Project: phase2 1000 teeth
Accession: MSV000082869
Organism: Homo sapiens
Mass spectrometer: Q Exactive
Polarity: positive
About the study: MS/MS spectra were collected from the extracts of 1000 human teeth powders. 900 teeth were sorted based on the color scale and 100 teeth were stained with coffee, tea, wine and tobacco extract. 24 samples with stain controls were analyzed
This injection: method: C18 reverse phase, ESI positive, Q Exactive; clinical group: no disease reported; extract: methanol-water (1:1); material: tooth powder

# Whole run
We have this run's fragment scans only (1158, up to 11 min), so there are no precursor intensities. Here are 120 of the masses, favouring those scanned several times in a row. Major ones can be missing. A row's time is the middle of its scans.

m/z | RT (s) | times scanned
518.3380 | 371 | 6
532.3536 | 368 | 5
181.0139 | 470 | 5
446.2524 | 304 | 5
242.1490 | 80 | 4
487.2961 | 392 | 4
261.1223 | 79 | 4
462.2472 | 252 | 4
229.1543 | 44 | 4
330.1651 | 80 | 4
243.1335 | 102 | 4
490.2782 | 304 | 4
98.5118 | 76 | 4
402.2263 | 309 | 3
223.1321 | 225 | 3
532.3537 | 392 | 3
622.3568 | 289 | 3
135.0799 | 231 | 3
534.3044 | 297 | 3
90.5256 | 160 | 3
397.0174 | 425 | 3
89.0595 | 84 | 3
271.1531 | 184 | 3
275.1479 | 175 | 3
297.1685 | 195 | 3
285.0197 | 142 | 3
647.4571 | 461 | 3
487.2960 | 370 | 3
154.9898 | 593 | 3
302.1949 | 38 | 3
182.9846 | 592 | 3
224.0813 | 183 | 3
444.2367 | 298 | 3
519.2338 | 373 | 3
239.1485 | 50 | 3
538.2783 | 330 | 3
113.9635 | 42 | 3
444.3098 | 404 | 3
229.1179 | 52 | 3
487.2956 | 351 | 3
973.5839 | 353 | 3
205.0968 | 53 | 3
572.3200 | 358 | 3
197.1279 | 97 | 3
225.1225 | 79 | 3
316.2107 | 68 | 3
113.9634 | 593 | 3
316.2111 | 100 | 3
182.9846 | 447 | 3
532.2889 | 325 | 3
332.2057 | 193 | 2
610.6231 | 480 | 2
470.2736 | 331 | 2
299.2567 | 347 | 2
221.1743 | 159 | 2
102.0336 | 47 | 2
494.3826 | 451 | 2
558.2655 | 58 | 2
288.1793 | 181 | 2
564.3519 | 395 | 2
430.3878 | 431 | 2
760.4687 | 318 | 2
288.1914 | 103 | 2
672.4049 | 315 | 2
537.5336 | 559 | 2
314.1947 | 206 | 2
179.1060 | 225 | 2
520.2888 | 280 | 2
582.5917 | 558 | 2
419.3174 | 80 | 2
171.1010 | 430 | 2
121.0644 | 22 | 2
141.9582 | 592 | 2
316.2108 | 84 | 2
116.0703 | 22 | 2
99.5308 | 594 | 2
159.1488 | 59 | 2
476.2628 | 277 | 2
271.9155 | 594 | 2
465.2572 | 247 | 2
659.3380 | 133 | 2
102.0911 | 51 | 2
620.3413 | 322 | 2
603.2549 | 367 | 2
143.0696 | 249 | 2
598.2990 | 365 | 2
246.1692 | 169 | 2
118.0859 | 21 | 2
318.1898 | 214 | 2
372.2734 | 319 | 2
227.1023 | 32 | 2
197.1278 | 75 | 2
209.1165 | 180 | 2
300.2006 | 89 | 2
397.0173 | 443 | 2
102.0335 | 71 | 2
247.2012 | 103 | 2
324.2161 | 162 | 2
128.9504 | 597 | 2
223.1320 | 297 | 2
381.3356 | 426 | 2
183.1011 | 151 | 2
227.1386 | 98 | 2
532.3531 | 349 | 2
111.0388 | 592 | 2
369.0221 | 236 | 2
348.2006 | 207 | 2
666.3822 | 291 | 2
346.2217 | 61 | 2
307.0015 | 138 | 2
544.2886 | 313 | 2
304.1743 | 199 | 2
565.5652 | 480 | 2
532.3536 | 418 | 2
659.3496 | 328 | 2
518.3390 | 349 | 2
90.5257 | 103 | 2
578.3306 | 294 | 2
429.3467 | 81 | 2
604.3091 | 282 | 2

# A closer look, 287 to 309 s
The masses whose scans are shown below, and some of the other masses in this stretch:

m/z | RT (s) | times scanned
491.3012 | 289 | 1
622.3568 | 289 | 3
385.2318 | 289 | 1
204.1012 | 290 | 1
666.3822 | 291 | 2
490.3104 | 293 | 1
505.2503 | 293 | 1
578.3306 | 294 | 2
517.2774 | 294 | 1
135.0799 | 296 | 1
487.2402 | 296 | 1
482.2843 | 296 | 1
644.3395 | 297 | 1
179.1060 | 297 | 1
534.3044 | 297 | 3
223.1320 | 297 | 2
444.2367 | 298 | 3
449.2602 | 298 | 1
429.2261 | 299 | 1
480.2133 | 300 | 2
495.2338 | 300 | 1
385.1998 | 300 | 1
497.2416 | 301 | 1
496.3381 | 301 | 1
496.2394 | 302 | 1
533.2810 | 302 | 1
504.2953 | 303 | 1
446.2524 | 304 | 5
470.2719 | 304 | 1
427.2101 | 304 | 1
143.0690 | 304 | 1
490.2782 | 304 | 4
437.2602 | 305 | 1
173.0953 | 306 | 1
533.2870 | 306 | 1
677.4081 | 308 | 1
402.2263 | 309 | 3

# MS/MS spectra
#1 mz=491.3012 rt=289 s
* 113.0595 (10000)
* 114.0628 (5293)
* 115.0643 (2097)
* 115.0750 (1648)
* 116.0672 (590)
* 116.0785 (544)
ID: Low-mass fragments fit 115.0750 C6H11O2+, 113.0595 C6H9O2+. Formula: undetermined. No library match.

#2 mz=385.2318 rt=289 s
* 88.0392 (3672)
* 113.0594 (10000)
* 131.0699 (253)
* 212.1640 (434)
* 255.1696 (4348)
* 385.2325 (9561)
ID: [M+H]+ of C19H32N2O6; a weak lead is C=C(C)C(=O)OCCOC(=O)NC1CC(C)(C)CC(C)(CNC(=O)OC)C1 or something close to it. (p = 0.51). Class: Carboxylic acids and derivatives.
Fragment ions:
- 385.2325: precursor
- 255.1696: C13H23N2O3+
- 212.1640: C12H22NO2+
- 113.0594: C6H9O2+
- 88.0392: C3H6NO2+
Chance of each structure for C19H32N2O6 [M+H]+:
- C=C(C)C(=O)OCCOC(=O)NC1CC(C)(C)CC(C)(CNC(=O)OC)C1 (0.41)
- C=C(C)C(=O)OCCOC(=O)NCC1(C)CC(NC(=O)OC)CC(C)(C)C1 (in silico) (0.08)
- other (0.51)

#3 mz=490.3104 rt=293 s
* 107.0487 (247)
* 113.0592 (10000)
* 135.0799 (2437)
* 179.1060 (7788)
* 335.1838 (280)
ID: C23H44N3O8+; most likely C23H40N2O8 as [M+NH4]+. No structure assigned. (p = 0.82). Class: Carboxylic acids and derivatives. This ion alone may not settle the call.
Fragment ions:
- 179.1060: C11H15O2+
- 135.0799: C9H11O+
- 113.0592: C6H9O2+

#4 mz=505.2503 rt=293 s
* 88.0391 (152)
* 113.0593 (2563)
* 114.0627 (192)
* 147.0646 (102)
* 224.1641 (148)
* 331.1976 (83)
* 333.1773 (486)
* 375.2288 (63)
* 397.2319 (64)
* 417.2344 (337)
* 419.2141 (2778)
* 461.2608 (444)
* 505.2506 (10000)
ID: Losses from the precursor: CO2 to 461.2608. Low-mass fragments fit 113.0593 C6H9O2+, 88.0391 C3H6NO2+. Ranked ion formulas (unconfirmed): C24H38N2NaO8+, score 0.16. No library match.

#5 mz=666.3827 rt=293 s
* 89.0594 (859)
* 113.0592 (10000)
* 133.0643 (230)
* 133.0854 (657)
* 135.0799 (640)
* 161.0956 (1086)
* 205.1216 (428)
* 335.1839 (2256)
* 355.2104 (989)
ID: C35H56NO11+; most likely C35H52O11 as [M+NH4]+. No structure assigned. (p = 0.85). Class: Benzene and substituted derivatives.
Fragment ions:
- 355.2104: C19H31O6+
- 335.1839: C19H27O5+
- 205.1216: C13H17O2+
- 161.0956: C11H13O+
- 135.0799: C9H11O+
- 133.0854: C6H13O3+
- 113.0592: C6H9O2+
- 89.0594: C4H9O2+
Chance of each structure for C35H52O11 [M+NH4]+:
- C=C(C)C(=O)OCCOCCOCCOc1ccc(C(C)(C)c2ccc(OCCOCCOCCOCCOCCO)cc2)cc1 (in silico) (0.08)
- C=C(C)C(=O)OCCOCCOCCOCCOCCOCCOc1ccc(C(C)(C)c2ccc(OCCOCCO)cc2)cc1 (in silico) (0.05)
- other (0.87)

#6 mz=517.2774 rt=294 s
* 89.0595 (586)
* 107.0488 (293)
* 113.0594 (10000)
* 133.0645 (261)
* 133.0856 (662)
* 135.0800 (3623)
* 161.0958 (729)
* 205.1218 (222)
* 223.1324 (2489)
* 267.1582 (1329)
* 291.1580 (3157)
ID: Tentative composition C29H41O8+. (p = 0.51).
Fragment ions:
- 291.1580: C17H23O4+
- 267.1582: C15H23O4+
- 223.1324: C13H19O3+
- 161.0958: C11H13O+
- 135.0800: C9H11O+
- 113.0594: C6H9O2+

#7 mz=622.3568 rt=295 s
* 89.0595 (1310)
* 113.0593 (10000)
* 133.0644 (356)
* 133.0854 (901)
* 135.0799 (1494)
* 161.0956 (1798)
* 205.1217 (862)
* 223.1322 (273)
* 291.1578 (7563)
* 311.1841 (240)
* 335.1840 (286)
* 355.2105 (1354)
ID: C33H52NO10+; most likely C33H48O10 as [M+NH4]+. No structure assigned. (p = 0.89). Class: Benzene and substituted derivatives.
Fragment ions:
- 355.2105: C19H31O6+
- 291.1578: C17H23O4+
- 205.1217: C13H17O2+
- 161.0956: C11H13O+
- 135.0799: C9H11O+
- 133.0854: C6H13O3+
- 113.0593: C6H9O2+
- 89.0595: C4H9O2+
Chance of each structure for C33H48O10 [M+NH4]+:
- C=C(C)C(=O)OCCOCCOc1ccc(C(C)(C)c2ccc(OCCOCCOCCOCCOCCO)cc2)cc1 (in silico) (0.15)
- C=C(C)C(=O)OCCOCCOCCOc1ccc(C(C)(C)c2ccc(OCCOCCOCCOCCO)cc2)cc1 (in silico) (0.05)
- other (0.80)

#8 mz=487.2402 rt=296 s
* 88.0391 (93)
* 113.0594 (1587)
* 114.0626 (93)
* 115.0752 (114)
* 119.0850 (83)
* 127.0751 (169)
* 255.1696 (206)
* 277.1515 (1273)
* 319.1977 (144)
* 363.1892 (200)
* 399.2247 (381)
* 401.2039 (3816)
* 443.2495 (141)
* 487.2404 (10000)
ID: Tentative composition C24H36N2NaO7+. (p = 0.69).
Fragment ions:
- 487.2404: precursor
- 401.2039: C20H30N2NaO5+ loss of C4H6O2
- 399.2247: C21H32N2NaO4+ loss of C3H4O3
- 277.1515: C13H22N2NaO3+
- 255.1696: C13H23N2O3+
- 127.0751: C7H11O2+
- 113.0594: C6H9O2+

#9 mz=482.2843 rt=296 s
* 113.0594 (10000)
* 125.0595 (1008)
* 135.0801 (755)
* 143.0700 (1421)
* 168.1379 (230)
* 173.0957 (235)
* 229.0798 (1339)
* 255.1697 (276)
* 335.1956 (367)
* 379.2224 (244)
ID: Low-mass fragments fit 143.0700 C7H11O3+, 135.0801 C9H11O+, 125.0595 C7H9O2+, 113.0594 C6H9O2+. Formula: undetermined. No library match.

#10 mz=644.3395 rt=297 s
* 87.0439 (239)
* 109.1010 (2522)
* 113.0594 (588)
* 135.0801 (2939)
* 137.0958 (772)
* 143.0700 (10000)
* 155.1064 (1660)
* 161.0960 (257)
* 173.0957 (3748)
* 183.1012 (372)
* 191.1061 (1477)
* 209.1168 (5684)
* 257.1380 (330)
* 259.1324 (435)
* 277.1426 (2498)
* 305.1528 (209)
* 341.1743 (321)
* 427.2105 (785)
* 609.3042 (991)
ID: Tentative composition C33H51NNaO10+. This ion alone may not settle the call. (p = 0.87).
Fragment ions:
- 427.2105: C25H31O6+
- 277.1426: C16H21O4+
- 259.1324: C16H19O3+
- 209.1168: C12H17O3+
- 191.1061: C12H15O2+
- 173.0957: C12H13O+
- 155.1064: C9H15O2+
- 143.0700: C7H11O3+
- 137.0958: C9H13O+
- 135.0801: C9H11O+
- 113.0594: C6H9O2+
- 109.1010: C8H13+

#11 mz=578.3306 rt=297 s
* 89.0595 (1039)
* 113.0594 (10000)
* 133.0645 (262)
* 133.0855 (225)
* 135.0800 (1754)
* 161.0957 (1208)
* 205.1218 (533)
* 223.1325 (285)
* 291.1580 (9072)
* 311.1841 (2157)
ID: C31H48NO9+; most likely C31H44O9 as [M+NH4]+. No structure assigned. (p = 0.94). Class: Benzene and substituted derivatives.
Fragment ions:
- 311.1841: C17H27O5+
- 291.1580: C17H23O4+
- 205.1218: C13H17O2+
- 161.0957: C11H13O+
- 135.0800: C9H11O+
- 113.0594: C6H9O2+
Chance of each structure for C31H44O9 [M+NH4]+:
- C=C(C)C(=O)OCCOCCOc1ccc(C(C)(C)c2ccc(OCCOCCOCCOCCO)cc2)cc1 (in silico) (0.19)
- other (0.81)

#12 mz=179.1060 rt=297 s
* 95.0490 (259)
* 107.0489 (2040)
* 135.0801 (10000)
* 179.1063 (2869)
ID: The ion is C11H15O2+. Possibly formed in the source. (p = 0.99).
Fragment ions:
- 179.1063: precursor
- 135.0801: C9H11O+ loss of C2H4O
- 107.0489: C7H7O+ loss of C4H8O

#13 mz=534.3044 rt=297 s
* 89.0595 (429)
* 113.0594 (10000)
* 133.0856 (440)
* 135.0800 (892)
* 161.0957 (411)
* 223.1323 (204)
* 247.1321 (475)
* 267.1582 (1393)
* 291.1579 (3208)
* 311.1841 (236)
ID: C29H44NO8+; most likely C29H40O8 as [M+NH4]+. No structure assigned. (p = 0.96). Class: Benzene and substituted derivatives.
Fragment ions:
- 291.1579: C17H23O4+
- 267.1582: C15H23O4+
- 247.1321: C15H19O3+
- 161.0957: C11H13O+
- 135.0800: C9H11O+
- 113.0594: C6H9O2+
Chance of each structure for C29H40O8 [M+NH4]+:
- C=C(C)C(=O)OCCOCCOc1ccc(C(C)(C)c2ccc(OCCOCCOCCO)cc2)cc1 (in silico) (0.21)
- other (0.79)

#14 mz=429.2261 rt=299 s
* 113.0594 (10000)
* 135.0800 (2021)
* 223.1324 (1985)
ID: C25H33O6+; most likely C25H32O6 as [M+H]+. No structure assigned. (p = 0.97). Class: Benzene and substituted derivatives.
Fragment ions:
- 223.1324: C13H19O3+
- 135.0800: C9H11O+
- 113.0594: C6H9O2+
Chance of each structure for C25H32O6 [M+H]+:
- C=C(C)C(=O)OCCOc1ccc(C(C)(C)c2ccc(OCCOCCO)cc2)cc1 (in silico) (0.15)
- other (0.85)

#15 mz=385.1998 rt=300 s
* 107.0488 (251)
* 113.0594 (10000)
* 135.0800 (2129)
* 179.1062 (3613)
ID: C23H29O5+; most likely C23H28O5 as [M+H]+. No structure assigned. (p = 0.99). Class: Benzene and substituted derivatives.
Fragment ions:
- 179.1062: C11H15O2+
- 135.0800: C9H11O+
- 113.0594: C6H9O2+
Chance of each structure for C23H28O5 [M+H]+:
- C=C(C)C(=O)OCCOc1ccc(C(C)(C)c2ccc(OCCO)cc2)cc1 (in silico) (0.19)
- other (0.81)

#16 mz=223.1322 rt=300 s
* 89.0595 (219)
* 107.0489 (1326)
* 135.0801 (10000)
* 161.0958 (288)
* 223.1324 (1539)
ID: The ion is C13H19O3+. (p = 1.00).
Fragment ions:
- 223.1324: precursor
- 135.0801: C9H11O+ loss of C4H8O2
- 107.0489: C7H7O+

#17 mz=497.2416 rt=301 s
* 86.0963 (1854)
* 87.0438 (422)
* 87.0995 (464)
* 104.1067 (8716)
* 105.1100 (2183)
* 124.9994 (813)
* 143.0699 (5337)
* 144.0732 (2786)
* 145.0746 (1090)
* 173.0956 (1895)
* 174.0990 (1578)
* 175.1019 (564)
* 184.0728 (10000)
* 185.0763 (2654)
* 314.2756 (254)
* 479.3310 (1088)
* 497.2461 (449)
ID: Low-mass fragments fit 143.0699 C7H11O3+, 104.1067 C5H14NO+, 86.0963 C5H12N+. Formula: undetermined. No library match.

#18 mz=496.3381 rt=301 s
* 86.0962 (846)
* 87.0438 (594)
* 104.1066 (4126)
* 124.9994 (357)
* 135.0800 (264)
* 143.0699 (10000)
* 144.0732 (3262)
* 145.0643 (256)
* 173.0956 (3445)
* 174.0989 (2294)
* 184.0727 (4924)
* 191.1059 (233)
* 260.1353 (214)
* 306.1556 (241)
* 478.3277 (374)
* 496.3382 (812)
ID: lysophosphatidylcholine; LPC 16:0; C24H50NO7P; [M+H]+.
Fragment ions:
- 496.3382: precursor
- 184.0727: C5H15NO4P+
- 173.0956: C12H13O+
- 143.0699: C7H11O3+
- 104.1066: C5H14NO+
- 87.0438: C4H7O2+
- 86.0962: C5H12N+

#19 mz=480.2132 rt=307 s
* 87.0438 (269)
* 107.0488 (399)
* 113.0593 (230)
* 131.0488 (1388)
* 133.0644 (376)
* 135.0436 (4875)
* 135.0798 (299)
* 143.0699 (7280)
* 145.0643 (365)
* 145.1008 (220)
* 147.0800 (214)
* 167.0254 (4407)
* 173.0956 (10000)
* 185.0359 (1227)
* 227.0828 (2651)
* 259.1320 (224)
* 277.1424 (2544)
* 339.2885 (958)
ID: C25H35ClNO6+; most likely C25H31ClO6 as [M+NH4]+. No structure assigned. (p = 0.97). Class: Benzene and substituted derivatives.
Fragment ions:
- 277.1424: C16H21O4+
- 227.0828: C12H16ClO2+
- 185.0359: C9H10ClO2+
- 173.0956: C12H13O+
- 167.0254: C9H8ClO+
- 143.0699: C7H11O3+
- 135.0436: C8H7O2+
- 131.0488: C9H7O+
Chance of each structure for C25H31ClO6 [M+NH4]+:
- C=C(C)C(=O)OCC(O)COc1ccc(C(C)(C)c2ccc(OCC(O)CCl)cc2)cc1 (in silico) (0.22)
- other (0.78)

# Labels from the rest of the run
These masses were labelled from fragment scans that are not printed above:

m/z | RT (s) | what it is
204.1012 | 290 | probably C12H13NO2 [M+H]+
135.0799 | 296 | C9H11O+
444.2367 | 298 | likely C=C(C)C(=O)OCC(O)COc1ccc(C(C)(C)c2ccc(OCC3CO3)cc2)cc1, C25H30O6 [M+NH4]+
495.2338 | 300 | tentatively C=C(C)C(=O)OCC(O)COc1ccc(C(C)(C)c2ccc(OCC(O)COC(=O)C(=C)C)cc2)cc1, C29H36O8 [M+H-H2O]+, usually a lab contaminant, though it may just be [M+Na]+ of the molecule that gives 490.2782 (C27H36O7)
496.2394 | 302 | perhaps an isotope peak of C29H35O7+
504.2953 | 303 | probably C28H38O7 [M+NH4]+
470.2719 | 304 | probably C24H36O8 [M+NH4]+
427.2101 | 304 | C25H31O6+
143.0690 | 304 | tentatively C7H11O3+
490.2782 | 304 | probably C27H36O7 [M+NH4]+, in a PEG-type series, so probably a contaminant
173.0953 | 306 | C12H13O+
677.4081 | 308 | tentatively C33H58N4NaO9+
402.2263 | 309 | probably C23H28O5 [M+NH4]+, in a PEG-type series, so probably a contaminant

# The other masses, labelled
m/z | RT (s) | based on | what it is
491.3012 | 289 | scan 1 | unassigned
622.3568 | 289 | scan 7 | probably C33H48O10 [M+NH4]+, in a PEG-type series, so probably a contaminant
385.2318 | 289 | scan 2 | tentatively C=C(C)C(=O)OCCOC(=O)NC1CC(C)(C)CC(C)(CNC(=O)OC)C1 or an isomer, C19H32N2O6 [M+H]+, usually a lab contaminant
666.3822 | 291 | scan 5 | probably C35H52O11 [M+NH4]+, in a PEG-type series, so probably a contaminant
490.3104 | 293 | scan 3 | probably C23H40N2O8 [M+NH4]+
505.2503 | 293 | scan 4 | unassigned
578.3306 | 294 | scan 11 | probably C31H44O9 [M+NH4]+, in a PEG-type series, so probably a contaminant
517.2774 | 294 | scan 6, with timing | probably [M+H]+ of the molecule that gives 534.3044 (C29H40O8), in a PEG-type series, so probably a contaminant
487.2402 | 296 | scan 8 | tentatively C24H36N2NaO7+
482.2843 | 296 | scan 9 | unassigned
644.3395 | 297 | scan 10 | tentatively C33H51NNaO10+
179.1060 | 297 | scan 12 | C11H15O2+
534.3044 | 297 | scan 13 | probably C29H40O8 [M+NH4]+, in a PEG-type series, so probably a contaminant
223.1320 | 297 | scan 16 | C13H19O3+
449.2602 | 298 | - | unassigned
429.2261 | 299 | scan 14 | probably C25H32O6 [M+H]+
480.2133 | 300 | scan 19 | probably C25H31ClO6 [M+NH4]+
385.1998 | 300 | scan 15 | probably C23H28O5 [M+H]+
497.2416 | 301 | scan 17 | unassigned
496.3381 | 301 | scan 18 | LPC 16:0, C24H50NO7P [M+H]+
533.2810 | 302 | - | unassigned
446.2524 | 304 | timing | probably [M+NH4]+ of the molecule that gives 429.2261 (C25H32O6)
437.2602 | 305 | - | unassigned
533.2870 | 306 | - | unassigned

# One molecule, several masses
- At 297 s, 2 masses probably come from one molecule, C29H40O8, in a PEG-type series, so probably a contaminant: 534.3044 [M+NH4]+ and 517.2774 [M+H]+.
- At 299 s, 2 masses probably come from one molecule, C25H32O6: 429.2261 [M+H]+ and 446.2524 [M+NH4]+.